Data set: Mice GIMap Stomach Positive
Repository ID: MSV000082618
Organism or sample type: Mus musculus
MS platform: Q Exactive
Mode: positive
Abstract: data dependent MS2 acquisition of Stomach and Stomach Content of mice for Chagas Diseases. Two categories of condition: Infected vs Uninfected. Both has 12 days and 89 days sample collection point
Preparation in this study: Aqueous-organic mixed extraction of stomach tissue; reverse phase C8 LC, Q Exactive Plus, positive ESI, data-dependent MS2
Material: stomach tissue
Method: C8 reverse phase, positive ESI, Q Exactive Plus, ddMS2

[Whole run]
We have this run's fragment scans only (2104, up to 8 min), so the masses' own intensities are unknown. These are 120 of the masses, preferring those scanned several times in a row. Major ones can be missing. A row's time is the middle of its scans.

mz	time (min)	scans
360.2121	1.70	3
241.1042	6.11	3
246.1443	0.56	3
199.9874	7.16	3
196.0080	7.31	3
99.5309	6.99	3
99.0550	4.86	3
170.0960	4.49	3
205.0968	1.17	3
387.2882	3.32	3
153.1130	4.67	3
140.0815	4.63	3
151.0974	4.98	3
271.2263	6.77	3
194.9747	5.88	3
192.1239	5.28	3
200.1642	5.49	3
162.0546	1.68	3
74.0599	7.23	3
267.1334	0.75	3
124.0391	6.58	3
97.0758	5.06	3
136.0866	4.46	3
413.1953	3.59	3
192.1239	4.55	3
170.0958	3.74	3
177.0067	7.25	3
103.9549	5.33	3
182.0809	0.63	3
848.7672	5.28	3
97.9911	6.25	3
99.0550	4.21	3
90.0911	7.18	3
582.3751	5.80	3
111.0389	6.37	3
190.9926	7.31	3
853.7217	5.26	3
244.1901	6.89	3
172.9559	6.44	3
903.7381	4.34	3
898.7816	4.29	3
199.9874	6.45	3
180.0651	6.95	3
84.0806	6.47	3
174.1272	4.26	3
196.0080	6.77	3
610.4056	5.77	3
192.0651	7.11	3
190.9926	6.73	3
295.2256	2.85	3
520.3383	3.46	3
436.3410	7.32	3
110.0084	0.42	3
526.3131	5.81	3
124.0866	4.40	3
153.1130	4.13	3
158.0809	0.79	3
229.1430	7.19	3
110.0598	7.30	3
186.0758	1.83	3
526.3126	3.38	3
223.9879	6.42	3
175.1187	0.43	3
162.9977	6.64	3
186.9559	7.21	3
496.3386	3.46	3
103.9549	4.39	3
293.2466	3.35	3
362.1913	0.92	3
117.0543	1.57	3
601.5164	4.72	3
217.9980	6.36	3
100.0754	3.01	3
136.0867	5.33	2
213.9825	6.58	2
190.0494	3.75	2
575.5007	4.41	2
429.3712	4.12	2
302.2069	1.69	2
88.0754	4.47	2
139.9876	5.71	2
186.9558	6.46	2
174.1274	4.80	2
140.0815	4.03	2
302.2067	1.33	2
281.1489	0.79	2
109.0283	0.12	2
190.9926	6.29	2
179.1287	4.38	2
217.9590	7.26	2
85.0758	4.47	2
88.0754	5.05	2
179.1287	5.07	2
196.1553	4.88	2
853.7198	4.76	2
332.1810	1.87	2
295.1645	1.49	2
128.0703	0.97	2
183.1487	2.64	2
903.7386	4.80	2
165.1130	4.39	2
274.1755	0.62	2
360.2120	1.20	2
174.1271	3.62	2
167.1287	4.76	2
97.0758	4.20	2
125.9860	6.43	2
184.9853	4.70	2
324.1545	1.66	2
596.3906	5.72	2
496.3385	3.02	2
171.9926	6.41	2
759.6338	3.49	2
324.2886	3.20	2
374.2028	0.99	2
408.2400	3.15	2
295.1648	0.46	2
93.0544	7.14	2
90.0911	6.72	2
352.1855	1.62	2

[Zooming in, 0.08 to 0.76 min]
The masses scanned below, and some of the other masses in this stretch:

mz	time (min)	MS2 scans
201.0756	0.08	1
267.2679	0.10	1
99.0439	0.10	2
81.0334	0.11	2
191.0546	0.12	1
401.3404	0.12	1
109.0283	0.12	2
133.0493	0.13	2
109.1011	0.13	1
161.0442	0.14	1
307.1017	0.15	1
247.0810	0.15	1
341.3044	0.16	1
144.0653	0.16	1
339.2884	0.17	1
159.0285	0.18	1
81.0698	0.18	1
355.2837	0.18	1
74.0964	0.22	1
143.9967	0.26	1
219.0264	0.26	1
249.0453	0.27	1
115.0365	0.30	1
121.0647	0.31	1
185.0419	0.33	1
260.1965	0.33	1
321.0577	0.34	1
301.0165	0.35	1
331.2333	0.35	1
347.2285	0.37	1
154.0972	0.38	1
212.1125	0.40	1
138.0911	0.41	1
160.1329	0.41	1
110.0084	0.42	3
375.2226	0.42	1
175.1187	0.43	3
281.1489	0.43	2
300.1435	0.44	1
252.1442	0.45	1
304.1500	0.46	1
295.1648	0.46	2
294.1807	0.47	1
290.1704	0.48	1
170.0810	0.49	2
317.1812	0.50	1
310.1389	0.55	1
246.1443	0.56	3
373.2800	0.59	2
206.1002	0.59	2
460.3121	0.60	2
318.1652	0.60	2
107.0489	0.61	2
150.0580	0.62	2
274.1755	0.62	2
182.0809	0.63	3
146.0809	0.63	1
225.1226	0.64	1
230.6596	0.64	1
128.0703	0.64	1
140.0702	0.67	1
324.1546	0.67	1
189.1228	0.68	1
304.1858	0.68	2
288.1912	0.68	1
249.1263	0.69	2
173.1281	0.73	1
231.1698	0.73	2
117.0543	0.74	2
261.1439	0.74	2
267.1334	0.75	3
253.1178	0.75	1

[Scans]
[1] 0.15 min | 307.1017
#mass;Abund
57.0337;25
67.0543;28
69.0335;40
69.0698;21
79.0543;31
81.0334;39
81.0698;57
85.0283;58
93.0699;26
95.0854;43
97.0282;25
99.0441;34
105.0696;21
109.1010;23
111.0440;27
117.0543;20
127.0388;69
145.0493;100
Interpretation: The ion is C12H19O9+.
Fragment ions:
57.0337 = C3H5O+
67.0543 = C5H7+
69.0335 = C4H5O+
69.0698 = C5H9+
79.0543 = C6H7+
81.0334 = C5H5O+
81.0698 = C6H9+
85.0283 = C4H5O2+
93.0699 = C7H9+
95.0854 = C7H11+
97.0282 = C5H5O2+
99.0441 = C5H7O2+
105.0696 = C8H9+
109.1010 = C8H13+
111.0440 = C6H7O2+
117.0543 = C5H9O3+
127.0388 = C6H7O3+
145.0493 = C6H9O4+

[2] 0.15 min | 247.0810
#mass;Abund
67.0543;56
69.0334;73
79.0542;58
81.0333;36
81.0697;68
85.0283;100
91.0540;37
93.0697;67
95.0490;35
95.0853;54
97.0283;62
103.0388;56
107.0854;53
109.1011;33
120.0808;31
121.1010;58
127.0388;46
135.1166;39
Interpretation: Best formula C10H14O7 as [M+H]+; not identified further.
Fragment ions:
67.0543 = C5H7+
69.0334 = C4H5O+
79.0542 = C6H7+
81.0333 = C5H5O+
81.0697 = C6H9+
85.0283 = C4H5O2+
91.0540 = C7H7+
93.0697 = C7H9+
95.0490 = C6H7O+
95.0853 = C7H11+
97.0283 = C5H5O2+
103.0388 = C4H7O3+
107.0854 = C8H11+
127.0388 = C6H7O3+

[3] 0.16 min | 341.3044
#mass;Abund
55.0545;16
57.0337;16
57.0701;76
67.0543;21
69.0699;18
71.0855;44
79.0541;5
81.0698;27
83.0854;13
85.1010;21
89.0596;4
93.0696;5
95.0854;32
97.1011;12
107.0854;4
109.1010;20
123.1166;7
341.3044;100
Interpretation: [M+H-H2O]+ of MG 18:0, C21H42O4.
Fragment ions:
55.0545 = C4H7+
57.0337 = C3H5O+
57.0701 = C4H9+
67.0543 = C5H7+
69.0699 = C5H9+
71.0855 = C5H11+
79.0541 = C6H7+
81.0698 = C6H9+
83.0854 = C6H11+
85.1010 = C6H13+
93.0696 = C7H9+
95.0854 = C7H11+
97.1011 = C7H13+
107.0854 = C8H11+
109.1010 = C8H13+
123.1166 = C9H15+
341.3044 = precursor

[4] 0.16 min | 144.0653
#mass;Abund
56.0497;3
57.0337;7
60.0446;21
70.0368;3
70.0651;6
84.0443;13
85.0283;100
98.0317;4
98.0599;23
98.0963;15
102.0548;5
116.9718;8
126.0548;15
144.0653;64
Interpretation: The ion is C6H10NO3+.
Fragment ions:
57.0337 = C3H5O+ (loss of C3H5NO2)
60.0446 = C2H6NO+ (loss of C4H4O2)
70.0651 = C4H8N+ (loss of C2H2O3)
84.0443 = C4H6NO+ (loss of C2H4O2)
85.0283 = C4H5O2+ (loss of C2H5NO)
98.0599 = C5H8NO+ (loss of CH2O2)
102.0548 = C4H8NO2+ (loss of C2H2O)
126.0548 = C6H8NO2+ (loss of H2O)
144.0653 = precursor

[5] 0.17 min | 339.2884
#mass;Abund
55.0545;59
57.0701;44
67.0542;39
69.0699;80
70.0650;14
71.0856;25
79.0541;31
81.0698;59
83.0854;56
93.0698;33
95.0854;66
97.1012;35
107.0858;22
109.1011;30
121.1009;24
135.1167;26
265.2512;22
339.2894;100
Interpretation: Lipid MG 18:1 (C21H40O4, [M+H-H2O]+), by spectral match. (monoacylglycerol).
Fragment ions:
55.0545 = C4H7+
57.0701 = C4H9+
67.0542 = C5H7+
69.0699 = C5H9+
71.0856 = C5H11+
79.0541 = C6H7+
81.0698 = C6H9+
83.0854 = C6H11+
93.0698 = C7H9+
95.0854 = C7H11+
97.1012 = C7H13+
107.0858 = C8H11+
109.1011 = C8H13+
121.1009 = C9H13+
135.1167 = C10H15+
265.2512 = C18H33O+ (loss of C3H6O2)
339.2894 = precursor

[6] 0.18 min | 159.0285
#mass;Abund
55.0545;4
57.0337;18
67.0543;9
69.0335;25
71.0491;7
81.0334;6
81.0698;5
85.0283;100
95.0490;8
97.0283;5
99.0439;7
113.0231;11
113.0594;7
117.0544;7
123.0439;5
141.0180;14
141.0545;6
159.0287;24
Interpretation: The ion is C6H7O5+.
Ranked candidates:
Ascorbic acid, O=C1OC(C(O)CO)C(O)=C1O as [M+H-H2O]+, p=13%
3,4,5-trihydroxy-2-(hydroxymethyl)-2,3-dihydropyran-6-one, O=C1OC(CO)C(O)C(O)=C1O as [M+H-H2O]+, p=6%
3,4-bis(hydroxymethyl)furan-2,5-dione, O=C1OC(=O)C(CO)=C1CO as [M+H]+, p=4%
3,4,5-trihydroxy-2,7-dioxabicyclo[4.2.0]octan-8-one, O=C1OC2C1OC(O)C(O)C2O as [M+H-H2O]+, p=3%
not listed, p=74%
Fragment ions:
57.0337 = C3H5O+
69.0335 = C4H5O+ (loss of C2H2O4)
71.0491 = C4H7O+ (loss of C2O4)
81.0334 = C5H5O+ (loss of CH2O4)
85.0283 = C4H5O2+ (loss of C2H2O3)
97.0283 = C5H5O2+ (loss of CH2O3)
113.0231 = C5H5O3+ (loss of CH2O2)
141.0180 = C6H5O4+ (loss of H2O)
159.0287 = precursor

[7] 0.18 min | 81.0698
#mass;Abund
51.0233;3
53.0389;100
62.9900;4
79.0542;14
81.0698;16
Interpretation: The ion is C6H9+.
Fragment ions:
53.0389 = C4H5+ (loss of C2H4)
81.0698 = precursor

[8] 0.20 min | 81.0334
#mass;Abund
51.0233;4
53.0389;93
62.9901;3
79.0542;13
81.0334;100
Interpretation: The ion is C5H5O+.
Fragment ions:
53.0389 = C4H5+ (loss of CO)
81.0334 = precursor

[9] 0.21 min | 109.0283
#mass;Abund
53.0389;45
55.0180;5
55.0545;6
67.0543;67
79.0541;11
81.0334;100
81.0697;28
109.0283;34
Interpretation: The ion is C6H5O2+.
Ranked candidates:
5-Hydroxymethyl-2-furancarboxaldehyde, O=Cc1ccc(CO)o1 as [M+H-H2O]+, p=14%
1,4-benzoquinone, O=C1C=CC(=O)C=C1 as [M+H]+, p=4%
not listed, p=82%
Fragment ions:
53.0389 = C4H5+ (loss of C2O2)
55.0180 = C3H3O+ (loss of C3H2O)
81.0334 = C5H5O+ (loss of CO)
109.0283 = precursor

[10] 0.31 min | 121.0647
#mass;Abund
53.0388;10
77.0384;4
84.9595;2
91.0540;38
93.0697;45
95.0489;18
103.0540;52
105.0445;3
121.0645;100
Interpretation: The ion is C8H9O+. Possibly formed in the source.
Fragment ions:
53.0388 = C4H5+ (loss of C4H4O)
77.0384 = C6H5+ (loss of C2H4O)
91.0540 = C7H7+ (loss of CH2O)
93.0697 = C7H9+ (loss of CO)
95.0489 = C6H7O+ (loss of C2H2)
103.0540 = C8H7+ (loss of H2O)
121.0645 = precursor

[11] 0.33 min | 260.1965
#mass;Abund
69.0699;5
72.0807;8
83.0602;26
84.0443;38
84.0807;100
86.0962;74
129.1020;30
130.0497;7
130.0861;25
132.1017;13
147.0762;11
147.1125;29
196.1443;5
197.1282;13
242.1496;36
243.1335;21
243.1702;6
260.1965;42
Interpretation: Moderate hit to Lysyl-Isoleucine, CC(CC)C(NC(=O)C(N)CCCCN)C(=O)O; C12H25N3O3 as [M+H]+. The formula is firmer than the structure. Could also be isoleucyl-lysine (CCC(C)C(N)C(=O)NC(CCCCN)C(=O)O). (Carboxylic acids and derivatives).
Fragment ions:
69.0699 = C5H9+
72.0807 = C4H10N+
84.0443 = C4H6NO+
84.0807 = C5H10N+
86.0962 = C5H12N+
129.1020 = C6H13N2O+
130.0497 = C5H8NO3+
130.0861 = C6H12NO2+
132.1017 = C6H14NO2+
147.0762 = C5H11N2O3+
147.1125 = C6H15N2O2+
243.1702 = C12H23N2O3+ (loss of NH3)
260.1965 = precursor

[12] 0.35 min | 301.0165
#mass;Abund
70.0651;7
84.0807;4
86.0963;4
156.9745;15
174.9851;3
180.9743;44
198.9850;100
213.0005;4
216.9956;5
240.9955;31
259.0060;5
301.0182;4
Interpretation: The ion is C15H9O5S+. Possibly formed in the source.
Fragment ions:
259.0060 = C13H7O4S+ (loss of C2H2O)
301.0182 = precursor

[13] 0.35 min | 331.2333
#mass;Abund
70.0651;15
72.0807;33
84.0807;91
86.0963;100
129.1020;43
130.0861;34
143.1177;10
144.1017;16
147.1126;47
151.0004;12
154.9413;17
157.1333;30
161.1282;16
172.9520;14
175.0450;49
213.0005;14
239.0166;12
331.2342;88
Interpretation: Likely formula C15H30N4O4 ([M+H]+, ion C15H31N4O4+).
Ranked candidates for C15H30N4O4 [M+H]+:
alanylisoleucyllysine, CCC(C)C(NC(=O)C(C)N)C(=O)NC(CCCCN)C(=O)O, p=7%
isoleucylalanyllysine, CCC(C)C(N)C(=O)NC(C)C(=O)NC(CCCCN)C(=O)O, p=7%
alanylleucyllysine, CC(C)CC(NC(=O)C(C)N)C(=O)NC(CCCCN)C(=O)O, p=5%
not listed, p=81%
Fragment ions:
70.0651 = C4H8N+
72.0807 = C4H10N+
84.0807 = C5H10N+
86.0963 = C5H12N+
129.1020 = C6H13N2O+
130.0861 = C6H12NO2+
143.1177 = C7H15N2O+
144.1017 = C7H14NO2+
147.1126 = C6H15N2O2+
157.1333 = C8H17N2O+
161.1282 = C7H17N2O2+
175.0450 = C4H7N4O4+
331.2342 = precursor

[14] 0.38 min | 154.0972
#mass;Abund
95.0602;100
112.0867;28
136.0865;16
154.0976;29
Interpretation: [M+H]+ of N-Acetylhistamine (C7H11N3O); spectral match. CC(O)=NCCc1cnc[nH]1. (Organic acids and derivatives > Carboxylic acids and derivatives).
Fragment ions:
95.0602 = C5H7N2+ (loss of C2H5NO)
112.0867 = C5H10N3+ (loss of C2H2O)
136.0865 = C7H10N3+ (loss of H2O)
154.0976 = precursor

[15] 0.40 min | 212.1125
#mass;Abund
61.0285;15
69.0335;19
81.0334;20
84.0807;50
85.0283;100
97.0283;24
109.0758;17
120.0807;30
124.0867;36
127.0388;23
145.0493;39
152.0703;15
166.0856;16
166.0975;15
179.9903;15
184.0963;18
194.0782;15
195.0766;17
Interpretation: The ion is C7H18NO6+. Likely class: Organooxygen compounds.
Fragment ions:
61.0285 = C2H5O2+
69.0335 = C4H5O+
81.0334 = C5H5O+
85.0283 = C4H5O2+
97.0283 = C5H5O2+
127.0388 = C6H7O3+
145.0493 = C6H9O4+

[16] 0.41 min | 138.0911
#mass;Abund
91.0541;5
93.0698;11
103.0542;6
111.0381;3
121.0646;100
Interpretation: The ion is C8H12NO+. Likely class: Benzene and substituted derivatives.
Fragment ions:
91.0541 = C7H7+ (loss of CH5NO)
93.0698 = C7H9+ (loss of CH3NO)
103.0542 = C8H7+ (loss of H2O + NH3)
121.0646 = C8H9O+ (loss of NH3)

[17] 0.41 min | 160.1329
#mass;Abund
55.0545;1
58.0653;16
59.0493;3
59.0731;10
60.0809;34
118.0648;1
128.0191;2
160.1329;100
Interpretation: The ion is C8H18NO2+.
Fragment ions:
58.0653 = C3H8N+
59.0493 = C3H7O+
60.0809 = C3H10N+
160.1329 = precursor

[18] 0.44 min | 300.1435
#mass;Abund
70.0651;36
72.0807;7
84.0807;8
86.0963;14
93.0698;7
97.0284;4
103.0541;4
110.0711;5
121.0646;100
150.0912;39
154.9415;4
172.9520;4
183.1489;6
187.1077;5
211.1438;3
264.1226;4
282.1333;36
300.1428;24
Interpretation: Likely formula C14H21NO6 ([M+H]+, ion C14H22NO6+).
Fragment ions:
70.0651 = C4H8N+
72.0807 = C4H10N+
84.0807 = C5H10N+
86.0963 = C5H12N+
93.0698 = C7H9+
121.0646 = C8H9O+
150.0912 = C9H12NO+
282.1333 = C14H20NO5+ (loss of H2O)
300.1428 = precursor

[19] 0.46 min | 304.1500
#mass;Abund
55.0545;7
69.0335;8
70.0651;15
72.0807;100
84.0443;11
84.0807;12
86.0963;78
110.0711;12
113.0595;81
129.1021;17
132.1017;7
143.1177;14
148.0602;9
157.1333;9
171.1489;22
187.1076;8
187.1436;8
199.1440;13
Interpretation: Likely formula C12H21N3O6 ([M+H]+, ion C12H22N3O6+).
Ranked candidates for C12H21N3O6 [M+H]+:
Gly-Asp-Ile, CCC(C)C(NC(=O)C(CC(=O)O)NC(=O)CN)C(=O)O, p=8%
Gly-Asp-Leu, CC(C)CC(NC(=O)C(CC(=O)O)NC(=O)CN)C(=O)O, p=5%
not listed, p=87%
Fragment ions:
55.0545 = C4H7+
69.0335 = C4H5O+
70.0651 = C4H8N+
72.0807 = C4H10N+
84.0443 = C4H6NO+
84.0807 = C5H10N+
86.0963 = C5H12N+
110.0711 = C5H8N3+
113.0595 = C6H9O2+
129.1021 = C6H13N2O+
132.1017 = C6H14NO2+
143.1177 = C7H15N2O+
148.0602 = C5H10NO4+
157.1333 = C8H17N2O+
171.1489 = C9H19N2O+
187.1076 = C8H15N2O3+
187.1436 = C9H19N2O2+
199.1440 = C10H19N2O2+

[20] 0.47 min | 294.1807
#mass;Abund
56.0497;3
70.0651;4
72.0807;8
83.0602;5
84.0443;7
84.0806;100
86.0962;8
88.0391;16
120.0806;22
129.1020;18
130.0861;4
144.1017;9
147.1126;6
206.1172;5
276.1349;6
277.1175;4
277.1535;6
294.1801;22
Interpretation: The ion is C15H24N3O3+. Likely class: Carboxylic acids and derivatives.
Fragment ions:
70.0651 = C4H8N+
72.0807 = C4H10N+
83.0602 = C4H7N2+
84.0443 = C4H6NO+
84.0806 = C5H10N+
86.0962 = C5H12N+
88.0391 = C3H6NO2+
120.0806 = C8H10N+
129.1020 = C6H13N2O+
130.0861 = C6H12NO2+
144.1017 = C7H14NO2+
147.1126 = C6H15N2O2+
206.1172 = C12H16NO2+ (loss of C3H8N2O)
277.1535 = C15H21N2O3+ (loss of NH3)
294.1801 = precursor

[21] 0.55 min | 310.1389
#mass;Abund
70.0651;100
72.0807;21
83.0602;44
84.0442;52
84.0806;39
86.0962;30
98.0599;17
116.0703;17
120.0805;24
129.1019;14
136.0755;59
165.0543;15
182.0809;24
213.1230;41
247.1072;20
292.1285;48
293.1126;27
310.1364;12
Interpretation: Likely formula C14H19N3O5 ([M+H]+, ion C14H20N3O5+). Likely class: Carboxylic acids and derivatives.
Ranked candidates for C14H19N3O5 [M+H]+:
Gln-Tyr, NC(=O)CCC(N)C(=O)NC(Cc1ccc(O)cc1)C(=O)O, p=52%
not listed, p=48%
Fragment ions:
70.0651 = C4H8N+
72.0807 = C4H10N+
83.0602 = C4H7N2+
84.0442 = C4H6NO+
84.0806 = C5H10N+
86.0962 = C5H12N+
98.0599 = C5H8NO+
116.0703 = C5H10NO2+
120.0805 = C8H10N+
129.1019 = C6H13N2O+
136.0755 = C8H10NO+
165.0543 = C9H9O3+
182.0809 = C9H12NO3+
213.1230 = C10H17N2O3+ (loss of C4H3NO2)
247.1072 = C13H15N2O3+ (loss of CH5NO2)
292.1285 = C14H18N3O4+ (loss of H2O)
293.1126 = C14H17N2O5+ (loss of NH3)
310.1364 = precursor

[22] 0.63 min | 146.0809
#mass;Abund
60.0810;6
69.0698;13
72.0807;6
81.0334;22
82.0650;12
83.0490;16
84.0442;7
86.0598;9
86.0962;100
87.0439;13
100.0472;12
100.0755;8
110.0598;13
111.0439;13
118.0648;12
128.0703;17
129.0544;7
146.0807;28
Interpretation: Best ion formula, uncertain: C6H12NO3+.
Fragment ions:
60.0810 = C3H10N+ (loss of C3H2O3)
69.0698 = C5H9+ (loss of CH3NO3)
72.0807 = C4H10N+ (loss of C2H2O3)
81.0334 = C5H5O+
82.0650 = C5H8N+ (loss of CH2O2 + H2O)
83.0490 = C5H7O+ (loss of CH5NO2)
84.0442 = C4H6NO+ (loss of C2H6O2)
86.0598 = C4H8NO+ (loss of C2H4O2)
87.0439 = C4H7O2+ (loss of C2H5NO)
100.0755 = C5H10NO+ (loss of CH2O2)
110.0598 = C6H8NO+ (loss of 2 H2O)
111.0439 = C6H7O2+ (loss of H2O + NH3)
128.0703 = C6H10NO2+ (loss of H2O)
129.0544 = C6H9O3+ (loss of NH3)
146.0807 = precursor

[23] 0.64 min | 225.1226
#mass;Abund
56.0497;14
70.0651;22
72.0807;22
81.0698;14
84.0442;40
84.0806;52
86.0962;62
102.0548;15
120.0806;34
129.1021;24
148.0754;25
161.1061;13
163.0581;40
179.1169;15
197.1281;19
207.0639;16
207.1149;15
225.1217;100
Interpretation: The ion is C11H17N2O3+.
Fragment ions:
56.0497 = C3H6N+
70.0651 = C4H8N+
72.0807 = C4H10N+
81.0698 = C6H9+
84.0442 = C4H6NO+
84.0806 = C5H10N+
86.0962 = C5H12N+
102.0548 = C4H8NO2+
120.0806 = C8H10N+
129.1021 = C6H13N2O+ (loss of C5H4O2)
148.0754 = C9H10NO+ (loss of C2H7NO2)
161.1061 = C10H13N2+ (loss of CH2O2 + H2O)
179.1169 = C10H15N2O+ (loss of CH2O2)
197.1281 = C10H17N2O2+ (loss of CO)
225.1217 = precursor

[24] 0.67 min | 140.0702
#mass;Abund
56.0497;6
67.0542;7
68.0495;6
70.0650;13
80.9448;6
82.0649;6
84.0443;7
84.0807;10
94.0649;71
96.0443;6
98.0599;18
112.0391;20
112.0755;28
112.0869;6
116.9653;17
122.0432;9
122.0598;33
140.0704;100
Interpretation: The ion is C7H10NO2+.
Fragment ions:
56.0497 = C3H6N+ (loss of C4H4O2)
67.0542 = C5H7+ (loss of C2H3NO2)
68.0495 = C4H6N+ (loss of C3H4O2)
70.0650 = C4H8N+ (loss of C3H2O2)
82.0649 = C5H8N+ (loss of C2H2O2)
84.0443 = C4H6NO+ (loss of C3H4O)
84.0807 = C5H10N+ (loss of C2O2)
94.0649 = C6H8N+ (loss of CH2O2)
96.0443 = C5H6NO+ (loss of C2H4O)
98.0599 = C5H8NO+ (loss of C2H2O)
112.0391 = C5H6NO2+ (loss of C2H4)
112.0755 = C6H10NO+ (loss of CO)
122.0598 = C7H8NO+ (loss of H2O)
140.0704 = precursor

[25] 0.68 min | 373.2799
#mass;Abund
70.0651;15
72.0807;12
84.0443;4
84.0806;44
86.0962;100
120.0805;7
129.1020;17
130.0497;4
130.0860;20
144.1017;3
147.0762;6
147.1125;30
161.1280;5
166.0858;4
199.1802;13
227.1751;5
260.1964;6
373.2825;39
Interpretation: [M+H]+ of isoleucylisoleucyllysine (C18H36N4O4); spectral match. CCC(C)C(N)C(=O)NC(C(=O)NC(CCCCN)C(=O)O)C(C)CC Stereochemistry is not determined. Belongs to Organic Polymers > Polypeptides.
Fragment ions:
70.0651 = C4H8N+
72.0807 = C4H10N+
84.0443 = C4H6NO+
84.0806 = C5H10N+
86.0962 = C5H12N+
120.0805 = C8H10N+
129.1020 = C6H13N2O+
130.0497 = C5H8NO3+
130.0860 = C6H12NO2+
147.1125 = C6H15N2O2+
199.1802 = C11H23N2O+
227.1751 = C12H23N2O2+
260.1964 = C12H26N3O3+
373.2825 = precursor

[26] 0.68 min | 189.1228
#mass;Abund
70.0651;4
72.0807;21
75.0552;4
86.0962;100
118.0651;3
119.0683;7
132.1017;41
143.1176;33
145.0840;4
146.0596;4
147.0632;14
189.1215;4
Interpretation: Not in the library, but it fragments like Gly-Val (CC(C)C(NC(=O)CN)C(=O)O) offset by +14.0157 = +CH2. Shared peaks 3, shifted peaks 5. So [M+H]+ of C8H16N2O3. Probably one more CH2 (methylated form or homolog); the site is not known. The formula is firmer than the structure.
Fragment ions:
70.0651 = C4H8N+
72.0807 = C4H10N+
86.0962 = C5H12N+
132.1017 = C6H14NO2+ (loss of C2H3NO)
143.1176 = C7H15N2O+ (loss of CH2O2)
189.1215 = precursor

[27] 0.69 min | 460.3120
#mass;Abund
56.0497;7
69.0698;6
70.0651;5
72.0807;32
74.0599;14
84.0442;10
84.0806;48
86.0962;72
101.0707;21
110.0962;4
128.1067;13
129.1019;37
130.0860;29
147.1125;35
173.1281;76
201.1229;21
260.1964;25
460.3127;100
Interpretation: Likely formula C21H41N5O6 ([M+H]+, ion C21H42N5O6+). Likely class: Polypeptides.
Fragment ions:
56.0497 = C3H6N+
69.0698 = C5H9+
70.0651 = C4H8N+
72.0807 = C4H10N+
74.0599 = C3H8NO+
84.0442 = C4H6NO+
84.0806 = C5H10N+
86.0962 = C5H12N+
101.0707 = C4H9N2O+
110.0962 = C7H12N+
128.1067 = C7H14NO+
129.1019 = C6H13N2O+
130.0860 = C6H12NO2+
147.1125 = C6H15N2O2+
173.1281 = C8H17N2O2+
201.1229 = C9H17N2O3+
260.1964 = C12H26N3O3+
460.3127 = precursor

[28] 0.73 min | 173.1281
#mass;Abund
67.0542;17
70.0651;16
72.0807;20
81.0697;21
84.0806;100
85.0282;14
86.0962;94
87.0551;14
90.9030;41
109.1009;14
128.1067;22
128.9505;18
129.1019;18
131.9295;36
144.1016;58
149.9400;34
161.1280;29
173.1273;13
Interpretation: The ion is C8H17N2O2+. Possibly formed in the source.
Fragment ions:
67.0542 = C5H7+
70.0651 = C4H8N+
72.0807 = C4H10N+
81.0697 = C6H9+ (loss of C2H8N2O2)
84.0806 = C5H10N+ (loss of C3H7NO2)
85.0282 = C4H5O2+ (loss of C4H12N2)
86.0962 = C5H12N+ (loss of C3H5NO2)
87.0551 = C3H7N2O+ (loss of C5H10O)
128.1067 = C7H14NO+ (loss of CH3NO)
129.1019 = C6H13N2O+ (loss of C2H4O)
144.1016 = C7H14NO2+ (loss of CH3N)
173.1273 = precursor

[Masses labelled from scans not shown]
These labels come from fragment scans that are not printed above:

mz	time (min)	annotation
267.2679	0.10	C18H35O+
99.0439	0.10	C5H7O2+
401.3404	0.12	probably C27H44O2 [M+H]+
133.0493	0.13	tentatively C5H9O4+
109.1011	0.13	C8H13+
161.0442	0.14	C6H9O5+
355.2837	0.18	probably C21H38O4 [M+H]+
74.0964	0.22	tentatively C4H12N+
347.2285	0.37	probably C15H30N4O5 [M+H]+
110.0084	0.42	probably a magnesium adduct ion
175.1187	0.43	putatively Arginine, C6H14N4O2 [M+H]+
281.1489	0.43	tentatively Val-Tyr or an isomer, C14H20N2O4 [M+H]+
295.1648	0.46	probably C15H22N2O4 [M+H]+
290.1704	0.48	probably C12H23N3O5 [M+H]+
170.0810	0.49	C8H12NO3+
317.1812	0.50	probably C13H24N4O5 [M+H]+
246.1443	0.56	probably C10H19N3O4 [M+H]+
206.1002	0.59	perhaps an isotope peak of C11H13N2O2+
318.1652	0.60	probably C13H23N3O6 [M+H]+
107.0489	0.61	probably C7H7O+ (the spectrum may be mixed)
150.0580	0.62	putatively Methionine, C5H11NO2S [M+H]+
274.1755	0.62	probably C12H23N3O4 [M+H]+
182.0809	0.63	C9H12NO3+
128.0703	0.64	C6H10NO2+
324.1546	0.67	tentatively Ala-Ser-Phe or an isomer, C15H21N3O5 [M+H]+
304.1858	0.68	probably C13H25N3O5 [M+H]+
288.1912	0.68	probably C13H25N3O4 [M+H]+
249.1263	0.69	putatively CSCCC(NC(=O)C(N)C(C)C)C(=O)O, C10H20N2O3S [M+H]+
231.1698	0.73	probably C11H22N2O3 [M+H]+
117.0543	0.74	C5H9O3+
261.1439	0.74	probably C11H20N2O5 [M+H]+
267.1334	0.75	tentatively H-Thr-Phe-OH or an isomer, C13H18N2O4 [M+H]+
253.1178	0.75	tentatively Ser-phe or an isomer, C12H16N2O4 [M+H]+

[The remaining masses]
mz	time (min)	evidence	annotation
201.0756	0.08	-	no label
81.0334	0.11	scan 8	C5H5O+
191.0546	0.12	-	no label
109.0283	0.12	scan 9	C6H5O2+
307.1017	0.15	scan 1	C12H19O9+
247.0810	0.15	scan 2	probably C10H14O7 [M+H]+
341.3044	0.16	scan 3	MG 18:0, C21H42O4 [M+H-H2O]+
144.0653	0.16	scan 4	C6H10NO3+
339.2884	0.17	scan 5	putatively MG 18:1, C21H40O4 [M+H-H2O]+
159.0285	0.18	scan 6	C6H7O5+
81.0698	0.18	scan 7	C6H9+
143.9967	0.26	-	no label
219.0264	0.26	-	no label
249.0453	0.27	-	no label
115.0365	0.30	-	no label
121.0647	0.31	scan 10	C8H9O+
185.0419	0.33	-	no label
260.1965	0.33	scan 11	tentatively Lysyl-Isoleucine or an isomer, C12H25N3O3 [M+H]+
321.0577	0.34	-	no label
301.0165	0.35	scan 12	probably C15H9O5S+
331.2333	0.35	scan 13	probably C15H30N4O4 [M+H]+
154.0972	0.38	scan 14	putatively N-Acetylhistamine, C7H11N3O [M+H]+
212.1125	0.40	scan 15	C7H18NO6+
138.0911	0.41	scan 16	C8H12NO+
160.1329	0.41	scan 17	C8H18NO2+
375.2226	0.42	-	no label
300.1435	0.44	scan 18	probably C14H21NO6 [M+H]+
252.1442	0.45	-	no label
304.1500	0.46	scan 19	probably C12H21N3O6 [M+H]+
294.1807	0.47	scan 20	C15H24N3O3+
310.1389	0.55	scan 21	probably C14H19N3O5 [M+H]+
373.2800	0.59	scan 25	putatively isoleucylisoleucyllysine or an isomer, C18H36N4O4 [M+H]+
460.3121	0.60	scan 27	probably C21H41N5O6 [M+H]+
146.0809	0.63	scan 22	tentatively C6H12NO3+
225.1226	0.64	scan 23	C11H17N2O3+
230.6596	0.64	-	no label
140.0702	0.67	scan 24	C7H10NO2+
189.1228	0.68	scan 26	probably C8H16N2O3 [M+H]+
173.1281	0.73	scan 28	C8H17N2O2+